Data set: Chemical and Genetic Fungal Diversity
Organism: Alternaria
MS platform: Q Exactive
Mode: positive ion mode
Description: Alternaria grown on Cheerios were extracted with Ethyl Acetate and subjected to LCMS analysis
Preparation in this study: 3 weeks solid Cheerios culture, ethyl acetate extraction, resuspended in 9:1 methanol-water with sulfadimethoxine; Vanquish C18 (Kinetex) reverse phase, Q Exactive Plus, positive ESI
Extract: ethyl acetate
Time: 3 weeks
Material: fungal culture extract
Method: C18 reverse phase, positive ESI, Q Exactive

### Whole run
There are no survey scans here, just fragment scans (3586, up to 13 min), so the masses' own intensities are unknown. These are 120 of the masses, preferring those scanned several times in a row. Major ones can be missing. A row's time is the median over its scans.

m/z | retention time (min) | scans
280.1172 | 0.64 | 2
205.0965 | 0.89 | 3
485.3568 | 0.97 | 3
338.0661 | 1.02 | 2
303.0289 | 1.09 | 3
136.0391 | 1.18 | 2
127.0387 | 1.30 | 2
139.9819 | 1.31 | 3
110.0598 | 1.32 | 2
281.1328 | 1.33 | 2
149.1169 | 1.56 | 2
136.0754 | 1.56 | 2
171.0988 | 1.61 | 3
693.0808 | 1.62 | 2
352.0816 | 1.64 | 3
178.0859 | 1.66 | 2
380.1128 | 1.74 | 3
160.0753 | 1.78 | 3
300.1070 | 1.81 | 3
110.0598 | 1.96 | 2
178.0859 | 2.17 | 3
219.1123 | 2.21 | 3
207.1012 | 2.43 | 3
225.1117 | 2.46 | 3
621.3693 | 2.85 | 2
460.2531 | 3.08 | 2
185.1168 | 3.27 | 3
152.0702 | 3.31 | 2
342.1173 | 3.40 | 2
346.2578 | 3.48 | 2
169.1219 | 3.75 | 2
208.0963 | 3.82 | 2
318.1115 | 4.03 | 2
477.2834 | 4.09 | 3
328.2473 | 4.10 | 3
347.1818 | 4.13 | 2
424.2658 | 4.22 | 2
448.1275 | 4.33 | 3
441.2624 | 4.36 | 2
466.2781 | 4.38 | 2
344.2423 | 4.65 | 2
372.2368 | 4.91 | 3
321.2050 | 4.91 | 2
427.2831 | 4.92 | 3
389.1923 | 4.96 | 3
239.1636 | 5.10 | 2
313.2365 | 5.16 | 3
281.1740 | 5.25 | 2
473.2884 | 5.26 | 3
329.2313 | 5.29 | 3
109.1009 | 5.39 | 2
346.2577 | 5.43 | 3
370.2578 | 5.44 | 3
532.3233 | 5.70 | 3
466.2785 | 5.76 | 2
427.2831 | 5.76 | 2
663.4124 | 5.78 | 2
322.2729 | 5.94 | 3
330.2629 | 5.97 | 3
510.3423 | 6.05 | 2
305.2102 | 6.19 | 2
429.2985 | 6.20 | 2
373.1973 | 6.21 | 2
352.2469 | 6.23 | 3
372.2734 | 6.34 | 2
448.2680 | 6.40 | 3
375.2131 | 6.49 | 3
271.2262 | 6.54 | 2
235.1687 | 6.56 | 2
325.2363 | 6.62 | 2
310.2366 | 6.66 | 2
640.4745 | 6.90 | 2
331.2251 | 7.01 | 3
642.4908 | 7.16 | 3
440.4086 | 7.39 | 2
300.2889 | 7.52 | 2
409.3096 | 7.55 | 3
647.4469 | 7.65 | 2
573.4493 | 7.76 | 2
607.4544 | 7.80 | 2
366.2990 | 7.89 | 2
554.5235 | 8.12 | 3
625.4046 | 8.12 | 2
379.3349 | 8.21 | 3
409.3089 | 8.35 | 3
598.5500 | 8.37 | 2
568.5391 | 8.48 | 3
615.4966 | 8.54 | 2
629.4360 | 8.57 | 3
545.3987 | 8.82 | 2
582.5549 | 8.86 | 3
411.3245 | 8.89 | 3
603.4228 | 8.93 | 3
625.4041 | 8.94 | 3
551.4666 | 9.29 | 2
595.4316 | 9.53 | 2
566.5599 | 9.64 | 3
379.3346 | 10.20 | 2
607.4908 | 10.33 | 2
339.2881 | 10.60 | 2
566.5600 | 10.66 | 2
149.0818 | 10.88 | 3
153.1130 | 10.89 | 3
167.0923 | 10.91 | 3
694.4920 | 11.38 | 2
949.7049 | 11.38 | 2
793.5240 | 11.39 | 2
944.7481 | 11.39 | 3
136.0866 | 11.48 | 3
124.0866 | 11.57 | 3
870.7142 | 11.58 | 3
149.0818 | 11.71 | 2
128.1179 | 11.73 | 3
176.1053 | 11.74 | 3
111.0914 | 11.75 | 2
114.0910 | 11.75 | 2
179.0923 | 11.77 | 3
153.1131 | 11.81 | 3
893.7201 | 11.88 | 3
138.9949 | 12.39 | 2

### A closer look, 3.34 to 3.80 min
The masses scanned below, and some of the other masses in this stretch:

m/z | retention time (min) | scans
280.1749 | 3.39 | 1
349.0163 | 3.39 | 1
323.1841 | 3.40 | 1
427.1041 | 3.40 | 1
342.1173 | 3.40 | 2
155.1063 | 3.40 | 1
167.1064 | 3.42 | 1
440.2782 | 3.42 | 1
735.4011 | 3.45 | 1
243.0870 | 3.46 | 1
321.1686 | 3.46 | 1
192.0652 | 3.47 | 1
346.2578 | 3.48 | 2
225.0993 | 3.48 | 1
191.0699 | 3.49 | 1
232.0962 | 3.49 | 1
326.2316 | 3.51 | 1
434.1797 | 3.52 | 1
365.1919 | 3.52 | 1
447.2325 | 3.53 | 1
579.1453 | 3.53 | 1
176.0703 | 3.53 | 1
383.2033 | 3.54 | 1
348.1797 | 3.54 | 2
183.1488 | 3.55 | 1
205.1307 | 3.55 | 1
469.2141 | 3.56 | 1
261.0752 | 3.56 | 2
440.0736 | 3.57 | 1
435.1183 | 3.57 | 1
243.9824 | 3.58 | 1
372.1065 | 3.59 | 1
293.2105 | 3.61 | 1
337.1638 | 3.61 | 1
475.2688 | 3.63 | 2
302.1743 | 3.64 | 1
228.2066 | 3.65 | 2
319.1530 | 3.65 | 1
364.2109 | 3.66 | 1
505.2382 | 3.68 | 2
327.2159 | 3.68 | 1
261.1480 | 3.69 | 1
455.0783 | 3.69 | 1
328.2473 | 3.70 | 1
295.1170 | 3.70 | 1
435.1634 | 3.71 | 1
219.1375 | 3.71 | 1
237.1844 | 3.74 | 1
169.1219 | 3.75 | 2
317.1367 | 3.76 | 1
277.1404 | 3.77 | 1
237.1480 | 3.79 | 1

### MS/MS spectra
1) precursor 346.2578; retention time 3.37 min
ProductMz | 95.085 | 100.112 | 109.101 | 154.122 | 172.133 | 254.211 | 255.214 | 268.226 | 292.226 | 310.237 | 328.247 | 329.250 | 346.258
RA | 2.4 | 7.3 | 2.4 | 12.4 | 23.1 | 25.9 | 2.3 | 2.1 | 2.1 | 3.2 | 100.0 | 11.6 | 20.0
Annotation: C18H36NO5+; most likely C18H35NO5 as [M+H]+. No structure assigned.
Annotated peaks: 346.258 C18H36NO5+ (precursor) | 328.247 C18H34NO4+ | 254.211 C15H28NO2+ | 172.133 C9H18NO2+ | 154.122 C9H16NO+ | 100.112 C6H14N+

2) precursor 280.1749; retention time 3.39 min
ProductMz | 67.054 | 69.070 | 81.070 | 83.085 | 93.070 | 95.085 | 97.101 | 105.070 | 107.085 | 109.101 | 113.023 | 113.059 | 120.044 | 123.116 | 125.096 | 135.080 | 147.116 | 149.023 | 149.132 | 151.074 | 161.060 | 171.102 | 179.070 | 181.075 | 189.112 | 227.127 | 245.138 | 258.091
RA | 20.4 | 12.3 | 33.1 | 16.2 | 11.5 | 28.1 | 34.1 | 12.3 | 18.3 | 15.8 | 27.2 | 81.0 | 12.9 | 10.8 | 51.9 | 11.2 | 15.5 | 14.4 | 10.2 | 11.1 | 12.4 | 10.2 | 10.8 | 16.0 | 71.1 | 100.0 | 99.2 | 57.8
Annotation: C12H26NO6+; most likely C12H22O6 as [M+NH4]+. No structure assigned.
Annotated peaks: 245.138 C12H21O5+ | 227.127 C12H19O4+ | 189.112 C9H17O4+ | 171.102 C9H15O3+ | 151.074 C9H11O2+ | 149.132 C11H17+ | 147.116 C11H15+ | 135.080 C9H11O+ | 125.096 C8H13O+ | 123.116 C9H15+ | 113.059 C6H9O2+ | 113.023 C5H5O3+ | 109.101 C8H13+ | 107.085 C8H11+ | 105.070 C8H9+ | 97.101 C7H13+ | 95.085 C7H11+ | 93.070 C7H9+ | 83.085 C6H11+ | 81.070 C6H9+ | 69.070 C5H9+ | 67.054 C5H7+

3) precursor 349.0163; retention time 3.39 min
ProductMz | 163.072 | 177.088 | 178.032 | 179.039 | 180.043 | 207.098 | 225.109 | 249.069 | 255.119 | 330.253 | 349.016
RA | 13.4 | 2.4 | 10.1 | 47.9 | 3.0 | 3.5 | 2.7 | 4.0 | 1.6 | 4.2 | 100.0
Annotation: Tentative composition C17H11ClN2NaOS+. This scan alone may not settle the call.
Annotated peaks: 349.016 C17H11ClN2NaOS+ (precursor) | 179.039 C9H9NOS+• | 178.032 C9H8NOS+
Structure candidates for C17H11ClN2OS [M+Na]+, most likely first: N#CC(=C(O)C(Cl)c1ccccc1)c1nc2ccccc2s1, p=0.24 | N#CC(C(=O)C(Cl)c1ccccc1)c1nc2ccccc2s1, p=0.05 | not listed, p=0.71

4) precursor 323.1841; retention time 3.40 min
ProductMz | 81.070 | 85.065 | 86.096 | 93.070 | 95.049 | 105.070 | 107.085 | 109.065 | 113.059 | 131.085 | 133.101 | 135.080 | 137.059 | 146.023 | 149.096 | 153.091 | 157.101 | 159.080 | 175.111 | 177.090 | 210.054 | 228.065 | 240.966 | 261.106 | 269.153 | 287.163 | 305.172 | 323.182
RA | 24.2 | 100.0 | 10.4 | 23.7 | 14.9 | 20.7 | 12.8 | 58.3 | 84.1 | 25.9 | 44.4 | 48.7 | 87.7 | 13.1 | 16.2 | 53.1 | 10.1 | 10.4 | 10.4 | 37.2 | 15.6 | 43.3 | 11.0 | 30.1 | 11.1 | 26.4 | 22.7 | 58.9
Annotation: Neutral losses: 2 H2O to 287.163, 3 H2O to 269.153. Small ions: 157.101 C12H13+, 153.091 C9H13O2+, 149.096 C10H13O+, 137.059 C8H9O2+, 135.080 C9H11O+, 131.085 C10H11+, 113.059 C6H9O2+, 109.065 C7H9O+, 107.085 C8H11+, 105.070 C8H9+, 95.049 C6H7O+, 93.070 C7H9+, 86.096 C5H12N+, 85.065 C5H9O+, 81.070 C6H9+.

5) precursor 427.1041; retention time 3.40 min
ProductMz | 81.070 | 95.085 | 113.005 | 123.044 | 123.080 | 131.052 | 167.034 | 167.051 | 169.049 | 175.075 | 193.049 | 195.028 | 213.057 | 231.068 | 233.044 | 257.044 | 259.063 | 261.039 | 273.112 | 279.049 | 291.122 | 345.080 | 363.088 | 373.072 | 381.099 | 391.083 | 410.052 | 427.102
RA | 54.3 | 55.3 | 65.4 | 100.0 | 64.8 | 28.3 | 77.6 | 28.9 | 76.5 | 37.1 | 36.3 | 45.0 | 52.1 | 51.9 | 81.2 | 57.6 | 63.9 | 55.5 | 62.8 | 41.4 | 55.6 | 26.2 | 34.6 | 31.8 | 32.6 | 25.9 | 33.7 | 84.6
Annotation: C19H23O9S+; most likely C19H22O9S as [M+H]+. No structure assigned.
Annotated peaks: 427.102 C19H23O9S+ (precursor) | 391.083 C19H19O7S+ | 381.099 C18H21O7S+ | 373.072 C19H17O6S+ | 291.122 C16H19O5+ | 279.049 C13H11O7+ | 273.112 C16H17O4+ | 261.039 C13H9O6+ | 259.063 C11H15O5S+ | 257.044 C14H9O5+ | 233.044 C12H9O5+ | 231.068 C10H15O4S+ | 213.057 C10H13O3S+ | 195.028 C9H7O5+ | 193.049 C10H9O4+ | 175.075 C11H11O2+ | 169.049 C8H9O4+ | 167.034 C8H7O4+ | 131.052 C6H11OS+ | 123.080 C8H11O+ | 123.044 C7H7O2+ | 113.005 C5H5OS+ | 95.085 C7H11+ | 81.070 C6H9+
Structure candidates for C19H22O9S [M+H]+, most likely first: Cyclosulfoxicurvularin, CC1CCCC2C(C(=O)c3c(O)cc(O)cc3CC(=O)O1)C(O)(C(=O)O)C[S+]2[O-], p=0.20 | not listed, p=0.80

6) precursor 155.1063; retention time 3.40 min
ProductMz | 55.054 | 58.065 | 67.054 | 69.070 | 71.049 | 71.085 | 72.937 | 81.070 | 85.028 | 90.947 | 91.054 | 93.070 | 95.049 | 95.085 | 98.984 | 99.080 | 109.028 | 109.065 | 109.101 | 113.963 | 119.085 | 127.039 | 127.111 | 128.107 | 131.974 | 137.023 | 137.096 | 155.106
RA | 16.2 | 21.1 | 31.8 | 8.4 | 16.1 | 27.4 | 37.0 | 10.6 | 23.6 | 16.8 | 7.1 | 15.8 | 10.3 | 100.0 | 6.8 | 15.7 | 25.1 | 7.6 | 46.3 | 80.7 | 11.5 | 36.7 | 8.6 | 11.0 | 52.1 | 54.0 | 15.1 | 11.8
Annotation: Ion formula C9H15O2+; adduct and structure open.
Annotated peaks: 155.106 C9H15O2+ (precursor) | 137.096 C9H13O+ | 127.111 C8H15O+ | 119.085 C9H11+ | 109.101 C8H13+ | 109.065 C7H9O+ | 99.080 C6H11O+ | 95.085 C7H11+ | 95.049 C6H7O+ | 93.070 C7H9+ | 91.054 C7H7+ | 85.028 C4H5O2+ | 81.070 C6H9+ | 71.085 C5H11+ | 71.049 C4H7O+ | 69.070 C5H9+ | 67.054 C5H7+ | 55.054 C4H7+

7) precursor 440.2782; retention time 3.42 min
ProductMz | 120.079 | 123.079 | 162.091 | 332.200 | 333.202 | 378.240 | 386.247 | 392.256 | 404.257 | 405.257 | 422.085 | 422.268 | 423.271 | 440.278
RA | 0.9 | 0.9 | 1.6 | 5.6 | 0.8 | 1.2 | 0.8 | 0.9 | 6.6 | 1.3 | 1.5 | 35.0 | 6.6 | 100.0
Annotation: Ion formula C27H38NO4+; adduct and structure open.
Annotated peaks: 440.278 C27H38NO4+ (precursor) | 422.268 C27H36NO3+ | 404.257 C27H34NO2+ | 162.091 C10H12NO+

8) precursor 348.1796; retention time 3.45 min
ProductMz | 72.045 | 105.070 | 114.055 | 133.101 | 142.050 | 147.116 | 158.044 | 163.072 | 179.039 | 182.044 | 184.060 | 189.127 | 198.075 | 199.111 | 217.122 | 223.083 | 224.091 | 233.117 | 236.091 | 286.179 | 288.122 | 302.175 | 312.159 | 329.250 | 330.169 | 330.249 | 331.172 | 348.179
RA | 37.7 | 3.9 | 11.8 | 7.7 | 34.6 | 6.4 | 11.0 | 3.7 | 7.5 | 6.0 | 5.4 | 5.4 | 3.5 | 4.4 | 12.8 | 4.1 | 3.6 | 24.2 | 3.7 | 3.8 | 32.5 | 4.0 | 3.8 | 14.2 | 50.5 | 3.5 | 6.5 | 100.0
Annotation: C19H26NO5+; most likely C19H25NO5 as [M+H]+. No structure assigned.
Annotated peaks: 348.179 C19H26NO5+ (precursor) | 330.169 C19H24NO4+ | 312.159 C19H22NO3+ | 302.175 C18H24NO3+ | 288.122 C16H18NO4+ | 286.179 C18H24NO2+ | 236.091 C12H14NO4+ | 233.117 C14H17O3+ | 224.091 C11H14NO4+ | 217.122 C14H17O2+ | 199.111 C14H15O+ | 198.075 C9H12NO4+ | 189.127 C13H17O+ | 184.060 C8H10NO4+ | 182.044 C8H8NO4+ | 158.044 C6H8NO4+ | 147.116 C11H15+ | 142.050 C6H8NO3+ | 114.055 C5H8NO2+ | 105.070 C8H9+ | 72.045 C3H6NO+

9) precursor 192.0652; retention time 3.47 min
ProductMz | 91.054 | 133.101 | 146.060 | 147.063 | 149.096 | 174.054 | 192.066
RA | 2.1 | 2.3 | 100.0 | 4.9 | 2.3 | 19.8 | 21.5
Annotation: Likely (2-oxo-2,3-dihydro-1H-indol-3-yl)acetic acid, O=C(O)CC1C(O)=Nc2ccccc21 (C10H9NO3, [M+H]+). Likely class: Indoles and derivatives.
Annotated peaks: 192.066 C10H10NO3+ (precursor) | 174.054 C10H8NO2+ | 146.060 C9H8NO+
Structure candidates for C10H9NO3 [M+H]+, most likely first: (2-oxo-2,3-dihydro-1H-indol-3-yl)acetic acid, O=C(O)CC1C(O)=Nc2ccccc21, p=0.77 | 4-hydroxy-1,2-dihydroquinoline-2-carboxylic acid, O=C(O)C1C=C(O)c2ccccc2N1, p=0.03 | not listed, p=0.20

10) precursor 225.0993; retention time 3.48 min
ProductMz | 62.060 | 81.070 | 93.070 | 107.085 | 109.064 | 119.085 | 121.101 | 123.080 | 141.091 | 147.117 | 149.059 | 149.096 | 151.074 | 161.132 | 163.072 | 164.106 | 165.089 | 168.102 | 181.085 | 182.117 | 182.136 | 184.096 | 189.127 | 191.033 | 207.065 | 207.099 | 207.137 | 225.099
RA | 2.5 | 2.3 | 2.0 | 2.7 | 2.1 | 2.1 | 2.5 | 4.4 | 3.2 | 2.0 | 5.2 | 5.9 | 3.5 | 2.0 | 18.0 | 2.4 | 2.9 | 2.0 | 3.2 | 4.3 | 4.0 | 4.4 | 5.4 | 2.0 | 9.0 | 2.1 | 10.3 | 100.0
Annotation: Small ions: 168.102 C9H14NO2+, 164.106 C10H14NO+, 149.096 C10H13O+, 123.080 C8H11O+, 119.085 C9H11+, 109.064 C7H9O+, 107.085 C8H11+, 93.070 C7H9+, 81.070 C6H9+, 62.060 C2H8NO+.

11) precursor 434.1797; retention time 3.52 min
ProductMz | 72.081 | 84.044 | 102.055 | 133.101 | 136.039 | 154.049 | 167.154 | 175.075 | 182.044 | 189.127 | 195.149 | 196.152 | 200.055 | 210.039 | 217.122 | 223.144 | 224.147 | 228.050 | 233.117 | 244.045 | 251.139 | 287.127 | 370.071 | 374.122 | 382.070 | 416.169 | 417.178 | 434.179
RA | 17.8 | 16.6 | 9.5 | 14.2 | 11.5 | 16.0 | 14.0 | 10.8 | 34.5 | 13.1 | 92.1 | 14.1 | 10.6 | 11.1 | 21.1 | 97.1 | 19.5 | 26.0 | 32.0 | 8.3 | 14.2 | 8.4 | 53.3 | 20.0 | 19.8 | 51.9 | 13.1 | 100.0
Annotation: C22H28NO8+; most likely C22H27NO8 as [M+H]+. No structure assigned.

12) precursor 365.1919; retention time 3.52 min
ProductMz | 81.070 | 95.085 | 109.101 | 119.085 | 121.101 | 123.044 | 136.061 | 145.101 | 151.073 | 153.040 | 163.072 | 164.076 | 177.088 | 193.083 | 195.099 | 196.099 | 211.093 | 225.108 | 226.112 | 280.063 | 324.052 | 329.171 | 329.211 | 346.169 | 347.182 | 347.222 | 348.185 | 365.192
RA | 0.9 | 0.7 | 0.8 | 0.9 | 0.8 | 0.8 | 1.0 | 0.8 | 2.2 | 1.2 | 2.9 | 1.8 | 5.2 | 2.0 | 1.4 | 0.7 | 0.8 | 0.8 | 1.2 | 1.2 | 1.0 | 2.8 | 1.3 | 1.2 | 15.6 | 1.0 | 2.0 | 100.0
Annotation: Tentative composition C18H30NaO6+.
Annotated peaks: 365.192 C18H30NaO6+ (precursor) | 347.182 C18H28NaO5+ | 225.108 C10H18NaO4+ | 211.093 C9H16NaO4+ | 195.099 C9H16NaO3+ | 193.083 C9H14NaO3+ | 177.088 C9H14NaO2+ | 163.072 C8H12NaO2+ | 151.073 C7H12NaO2+ | 145.101 C11H13+ | 123.044 C7H7O2+ | 119.085 C9H11+ | 109.101 C8H13+ | 95.085 C7H11+ | 81.070 C6H9+

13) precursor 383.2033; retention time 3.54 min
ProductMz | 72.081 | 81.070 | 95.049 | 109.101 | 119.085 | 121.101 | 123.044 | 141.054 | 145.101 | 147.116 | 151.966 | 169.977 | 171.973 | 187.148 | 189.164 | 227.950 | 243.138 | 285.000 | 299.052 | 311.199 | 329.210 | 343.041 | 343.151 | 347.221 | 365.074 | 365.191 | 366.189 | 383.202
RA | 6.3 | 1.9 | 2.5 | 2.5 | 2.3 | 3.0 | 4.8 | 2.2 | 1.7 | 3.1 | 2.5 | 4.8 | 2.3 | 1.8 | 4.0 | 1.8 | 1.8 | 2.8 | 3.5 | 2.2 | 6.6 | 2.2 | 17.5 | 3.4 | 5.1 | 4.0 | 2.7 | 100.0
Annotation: Tentative composition C18H32NaO7+. This ion alone may not settle the call.

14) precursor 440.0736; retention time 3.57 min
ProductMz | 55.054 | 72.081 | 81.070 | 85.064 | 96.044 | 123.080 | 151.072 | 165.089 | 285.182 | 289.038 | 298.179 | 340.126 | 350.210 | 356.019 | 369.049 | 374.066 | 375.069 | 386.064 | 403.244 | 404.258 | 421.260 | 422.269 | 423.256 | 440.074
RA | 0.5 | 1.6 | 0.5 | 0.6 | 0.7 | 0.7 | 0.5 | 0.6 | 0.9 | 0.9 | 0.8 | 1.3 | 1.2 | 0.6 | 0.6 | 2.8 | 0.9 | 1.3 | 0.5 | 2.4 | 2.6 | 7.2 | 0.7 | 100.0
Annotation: Small ions: 123.080 C8H11O+, 96.044 C5H6NO+, 85.064 C5H9O+, 81.070 C6H9+, 72.081 C4H10N+, 55.054 C4H7+.

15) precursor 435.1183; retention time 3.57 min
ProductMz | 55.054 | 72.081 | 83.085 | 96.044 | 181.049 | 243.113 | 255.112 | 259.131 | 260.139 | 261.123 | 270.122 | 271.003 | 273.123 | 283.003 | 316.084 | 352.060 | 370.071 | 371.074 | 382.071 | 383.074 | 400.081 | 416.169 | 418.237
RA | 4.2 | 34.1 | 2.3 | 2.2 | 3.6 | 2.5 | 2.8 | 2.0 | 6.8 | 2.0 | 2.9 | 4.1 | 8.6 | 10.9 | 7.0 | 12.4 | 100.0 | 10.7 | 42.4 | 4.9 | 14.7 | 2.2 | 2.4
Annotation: Neutral losses: H2O + NH3 to 400.081. Small ions: 72.081 C4H10N+.

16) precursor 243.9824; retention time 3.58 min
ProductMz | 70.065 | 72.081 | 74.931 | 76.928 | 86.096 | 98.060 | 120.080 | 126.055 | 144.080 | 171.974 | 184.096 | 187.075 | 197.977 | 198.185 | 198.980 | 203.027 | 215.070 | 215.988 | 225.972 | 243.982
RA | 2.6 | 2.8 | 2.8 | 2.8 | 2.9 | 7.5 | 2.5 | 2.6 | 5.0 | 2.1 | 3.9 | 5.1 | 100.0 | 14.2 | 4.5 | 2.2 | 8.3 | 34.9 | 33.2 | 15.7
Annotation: Tentative composition C9H7ClNO3S+.
Annotated peaks: 243.982 C9H7ClNO3S+ (precursor) | 225.972 C9H5ClNO2S+ | 215.988 C8H7ClNO2S+ | 197.977 C8H5ClNOS+
Structure candidates for C9H6ClNO3S [M+H]+, most likely first: benazolin, O=C(O)Cn1c(=O)sc2cccc(Cl)c21, p=0.44 | not listed, p=0.56

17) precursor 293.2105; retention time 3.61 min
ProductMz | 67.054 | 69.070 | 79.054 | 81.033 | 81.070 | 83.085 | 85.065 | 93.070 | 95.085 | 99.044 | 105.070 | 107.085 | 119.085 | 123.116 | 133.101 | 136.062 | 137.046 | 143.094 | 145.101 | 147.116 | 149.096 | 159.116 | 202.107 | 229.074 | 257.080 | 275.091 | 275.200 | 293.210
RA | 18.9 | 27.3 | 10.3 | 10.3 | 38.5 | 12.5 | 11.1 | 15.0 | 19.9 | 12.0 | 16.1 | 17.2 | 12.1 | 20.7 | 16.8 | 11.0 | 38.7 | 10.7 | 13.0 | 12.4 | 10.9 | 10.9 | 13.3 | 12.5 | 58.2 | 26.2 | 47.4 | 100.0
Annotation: Ion formula C18H29O3+; adduct and structure open.
Annotated peaks: 293.210 C18H29O3+ (precursor) | 275.200 C18H27O2+ | 159.116 C12H15+ | 149.096 C10H13O+ | 147.116 C11H15+ | 145.101 C11H13+ | 123.116 C9H15+ | 119.085 C9H11+ | 107.085 C8H11+ | 105.070 C8H9+ | 99.044 C5H7O2+ | 95.085 C7H11+ | 93.070 C7H9+ | 85.065 C5H9O+ | 83.085 C6H11+ | 81.070 C6H9+ | 81.033 C5H5O+ | 79.054 C6H7+ | 69.070 C5H9+ | 67.054 C5H7+
Structure candidates for C18H28O3 [M+H]+, most likely first: FA 18:4+1O, CCC=CCC1C(=O)C=CC1CCCCCCCC(=O)O, p=0.06 | 12,13(S)-EOTrE, CCC=CCC1OC1=CC=CCCCCCCCC(=O)O, p=0.04 | not listed, p=0.90

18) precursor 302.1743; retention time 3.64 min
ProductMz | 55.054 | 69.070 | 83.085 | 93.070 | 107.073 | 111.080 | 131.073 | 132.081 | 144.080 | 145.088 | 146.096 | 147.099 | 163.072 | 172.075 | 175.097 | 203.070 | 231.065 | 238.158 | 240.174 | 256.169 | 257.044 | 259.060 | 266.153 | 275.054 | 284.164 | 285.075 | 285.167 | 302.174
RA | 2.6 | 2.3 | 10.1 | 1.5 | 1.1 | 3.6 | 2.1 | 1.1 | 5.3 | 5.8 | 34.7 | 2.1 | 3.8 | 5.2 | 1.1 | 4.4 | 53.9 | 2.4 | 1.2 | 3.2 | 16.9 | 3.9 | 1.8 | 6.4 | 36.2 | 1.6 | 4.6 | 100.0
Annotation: C18H24NO3+; most likely C18H23NO3 as [M+H]+. No structure assigned.
Annotated peaks: 302.174 C18H24NO3+ (precursor) | 284.164 C18H22NO2+ | 256.169 C17H22NO+ | 238.158 C17H20N+ | 203.070 C12H11O3+ | 172.075 C11H10NO+ | 146.096 C10H12N+ | 145.088 C10H11N+• | 144.080 C10H10N+ | 111.080 C7H11O+ | 83.085 C6H11+ | 69.070 C5H9+ | 55.054 C4H7+

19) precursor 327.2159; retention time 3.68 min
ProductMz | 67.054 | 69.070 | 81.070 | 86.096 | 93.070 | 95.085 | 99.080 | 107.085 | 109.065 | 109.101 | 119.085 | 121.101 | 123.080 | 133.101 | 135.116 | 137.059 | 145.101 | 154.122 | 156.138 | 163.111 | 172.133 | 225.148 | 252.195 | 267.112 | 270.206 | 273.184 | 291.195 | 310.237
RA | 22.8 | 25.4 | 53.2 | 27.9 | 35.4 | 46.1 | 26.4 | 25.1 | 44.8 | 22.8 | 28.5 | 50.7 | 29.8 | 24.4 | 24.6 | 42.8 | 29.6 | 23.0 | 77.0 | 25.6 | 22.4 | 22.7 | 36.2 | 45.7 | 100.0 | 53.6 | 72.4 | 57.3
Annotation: Neutral losses: 2 H2O to 291.195, 3 H2O to 273.184. Small ions: 163.111 C11H15O+, 156.138 C9H18NO+, 154.122 C9H16NO+, 135.116 C10H15+, 123.080 C8H11O+, 119.085 C9H11+, 109.101 C8H13+, 109.065 C7H9O+, 107.085 C8H11+, 99.080 C6H11O+, 95.085 C7H11+, 93.070 C7H9+, 86.096 C5H12N+, 81.070 C6H9+, 69.070 C5H9+, 67.054 C5H7+. Possible markers: 86.096 (leucine or isoleucine immonium).

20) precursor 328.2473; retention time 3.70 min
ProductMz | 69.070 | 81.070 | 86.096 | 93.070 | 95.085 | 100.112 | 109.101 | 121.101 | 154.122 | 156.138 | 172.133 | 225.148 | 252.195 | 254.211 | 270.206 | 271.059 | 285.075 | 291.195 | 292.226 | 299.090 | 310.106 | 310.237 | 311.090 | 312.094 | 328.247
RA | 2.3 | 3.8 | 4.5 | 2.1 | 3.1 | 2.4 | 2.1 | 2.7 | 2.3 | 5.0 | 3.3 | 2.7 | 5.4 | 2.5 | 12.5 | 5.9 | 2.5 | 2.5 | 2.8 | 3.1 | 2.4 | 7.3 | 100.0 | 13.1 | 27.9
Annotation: Tentative composition C18H34NO4+. Some main peaks are unassigned, so the spectrum may be mixed.

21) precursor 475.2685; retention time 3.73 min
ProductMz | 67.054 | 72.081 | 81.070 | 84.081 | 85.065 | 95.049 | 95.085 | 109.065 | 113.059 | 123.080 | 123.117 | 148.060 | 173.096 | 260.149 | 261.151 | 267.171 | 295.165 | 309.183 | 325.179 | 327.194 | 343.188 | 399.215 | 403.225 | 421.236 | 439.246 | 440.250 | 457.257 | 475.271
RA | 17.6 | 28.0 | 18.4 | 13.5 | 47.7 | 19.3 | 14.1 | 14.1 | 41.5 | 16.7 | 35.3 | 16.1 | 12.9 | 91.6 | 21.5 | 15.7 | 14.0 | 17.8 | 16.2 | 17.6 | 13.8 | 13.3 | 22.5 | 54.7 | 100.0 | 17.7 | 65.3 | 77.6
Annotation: Small ions: 148.060 C5H10NO4+, 123.117 C9H15+, 123.080 C8H11O+, 113.059 C6H9O2+, 109.065 C7H9O+, 95.085 C7H11+, 95.049 C6H7O+, 85.065 C5H9O+, 84.081 C5H10N+, 81.070 C6H9+, 72.081 C4H10N+, 67.054 C5H7+.

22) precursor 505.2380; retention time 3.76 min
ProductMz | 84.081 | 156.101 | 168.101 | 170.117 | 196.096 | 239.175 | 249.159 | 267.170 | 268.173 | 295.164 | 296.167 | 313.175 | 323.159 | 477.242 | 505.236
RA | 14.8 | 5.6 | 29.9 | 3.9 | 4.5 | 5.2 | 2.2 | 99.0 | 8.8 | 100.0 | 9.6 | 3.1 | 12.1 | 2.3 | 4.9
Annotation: Small ions: 156.101 C8H14NO2+, 84.081 C5H10N+.

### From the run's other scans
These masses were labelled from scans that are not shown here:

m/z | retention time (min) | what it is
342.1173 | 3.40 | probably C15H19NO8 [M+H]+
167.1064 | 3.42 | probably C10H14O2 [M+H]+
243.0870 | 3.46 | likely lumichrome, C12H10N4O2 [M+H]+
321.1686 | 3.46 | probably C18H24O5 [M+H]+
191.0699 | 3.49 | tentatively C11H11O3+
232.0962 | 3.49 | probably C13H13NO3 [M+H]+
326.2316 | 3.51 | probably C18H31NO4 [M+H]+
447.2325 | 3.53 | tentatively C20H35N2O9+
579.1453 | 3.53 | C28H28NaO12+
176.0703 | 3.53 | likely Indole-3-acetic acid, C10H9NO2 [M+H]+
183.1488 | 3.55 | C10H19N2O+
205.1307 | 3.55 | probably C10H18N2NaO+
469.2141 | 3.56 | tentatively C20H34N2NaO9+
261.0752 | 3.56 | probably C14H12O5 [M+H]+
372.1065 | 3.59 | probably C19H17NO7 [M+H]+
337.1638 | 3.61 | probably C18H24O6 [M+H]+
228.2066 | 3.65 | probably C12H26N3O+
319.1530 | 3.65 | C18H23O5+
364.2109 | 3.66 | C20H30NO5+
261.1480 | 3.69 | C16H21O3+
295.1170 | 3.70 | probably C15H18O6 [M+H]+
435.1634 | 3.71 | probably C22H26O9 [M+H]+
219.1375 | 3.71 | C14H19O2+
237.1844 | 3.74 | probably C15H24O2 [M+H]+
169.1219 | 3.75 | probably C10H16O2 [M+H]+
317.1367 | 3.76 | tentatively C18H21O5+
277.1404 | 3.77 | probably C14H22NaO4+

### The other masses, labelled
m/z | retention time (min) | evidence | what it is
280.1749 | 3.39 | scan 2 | probably C12H22O6 [M+NH4]+
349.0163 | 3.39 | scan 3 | tentatively C17H11ClN2NaOS+
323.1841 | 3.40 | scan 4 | unassigned
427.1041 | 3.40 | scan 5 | probably C19H22O9S [M+H]+
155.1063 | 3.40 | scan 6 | C9H15O2+
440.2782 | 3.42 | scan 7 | C27H38NO4+
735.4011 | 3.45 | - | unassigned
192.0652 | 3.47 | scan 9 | likely (2-oxo-2,3-dihydro-1H-indol-3-yl)acetic acid, C10H9NO3 [M+H]+
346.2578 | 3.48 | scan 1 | probably C18H35NO5 [M+H]+
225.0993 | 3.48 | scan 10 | unassigned
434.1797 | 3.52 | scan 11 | probably C22H27NO8 [M+H]+
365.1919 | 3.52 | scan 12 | tentatively C18H30NaO6+
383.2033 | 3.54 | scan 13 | tentatively C18H32NaO7+
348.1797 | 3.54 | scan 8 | probably C19H25NO5 [M+H]+
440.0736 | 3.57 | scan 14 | unassigned
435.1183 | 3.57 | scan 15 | unassigned
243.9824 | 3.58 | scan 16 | tentatively C9H7ClNO3S+
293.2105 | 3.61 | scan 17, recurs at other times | C18H29O3+ (perhaps background, or a peak's tail)
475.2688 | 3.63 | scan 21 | unassigned
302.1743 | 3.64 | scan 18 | probably C18H23NO3 [M+H]+
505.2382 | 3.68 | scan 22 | unassigned
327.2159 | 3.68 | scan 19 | unassigned
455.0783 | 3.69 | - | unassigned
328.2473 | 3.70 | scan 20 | tentatively C18H34NO4+ (the spectrum may be mixed)
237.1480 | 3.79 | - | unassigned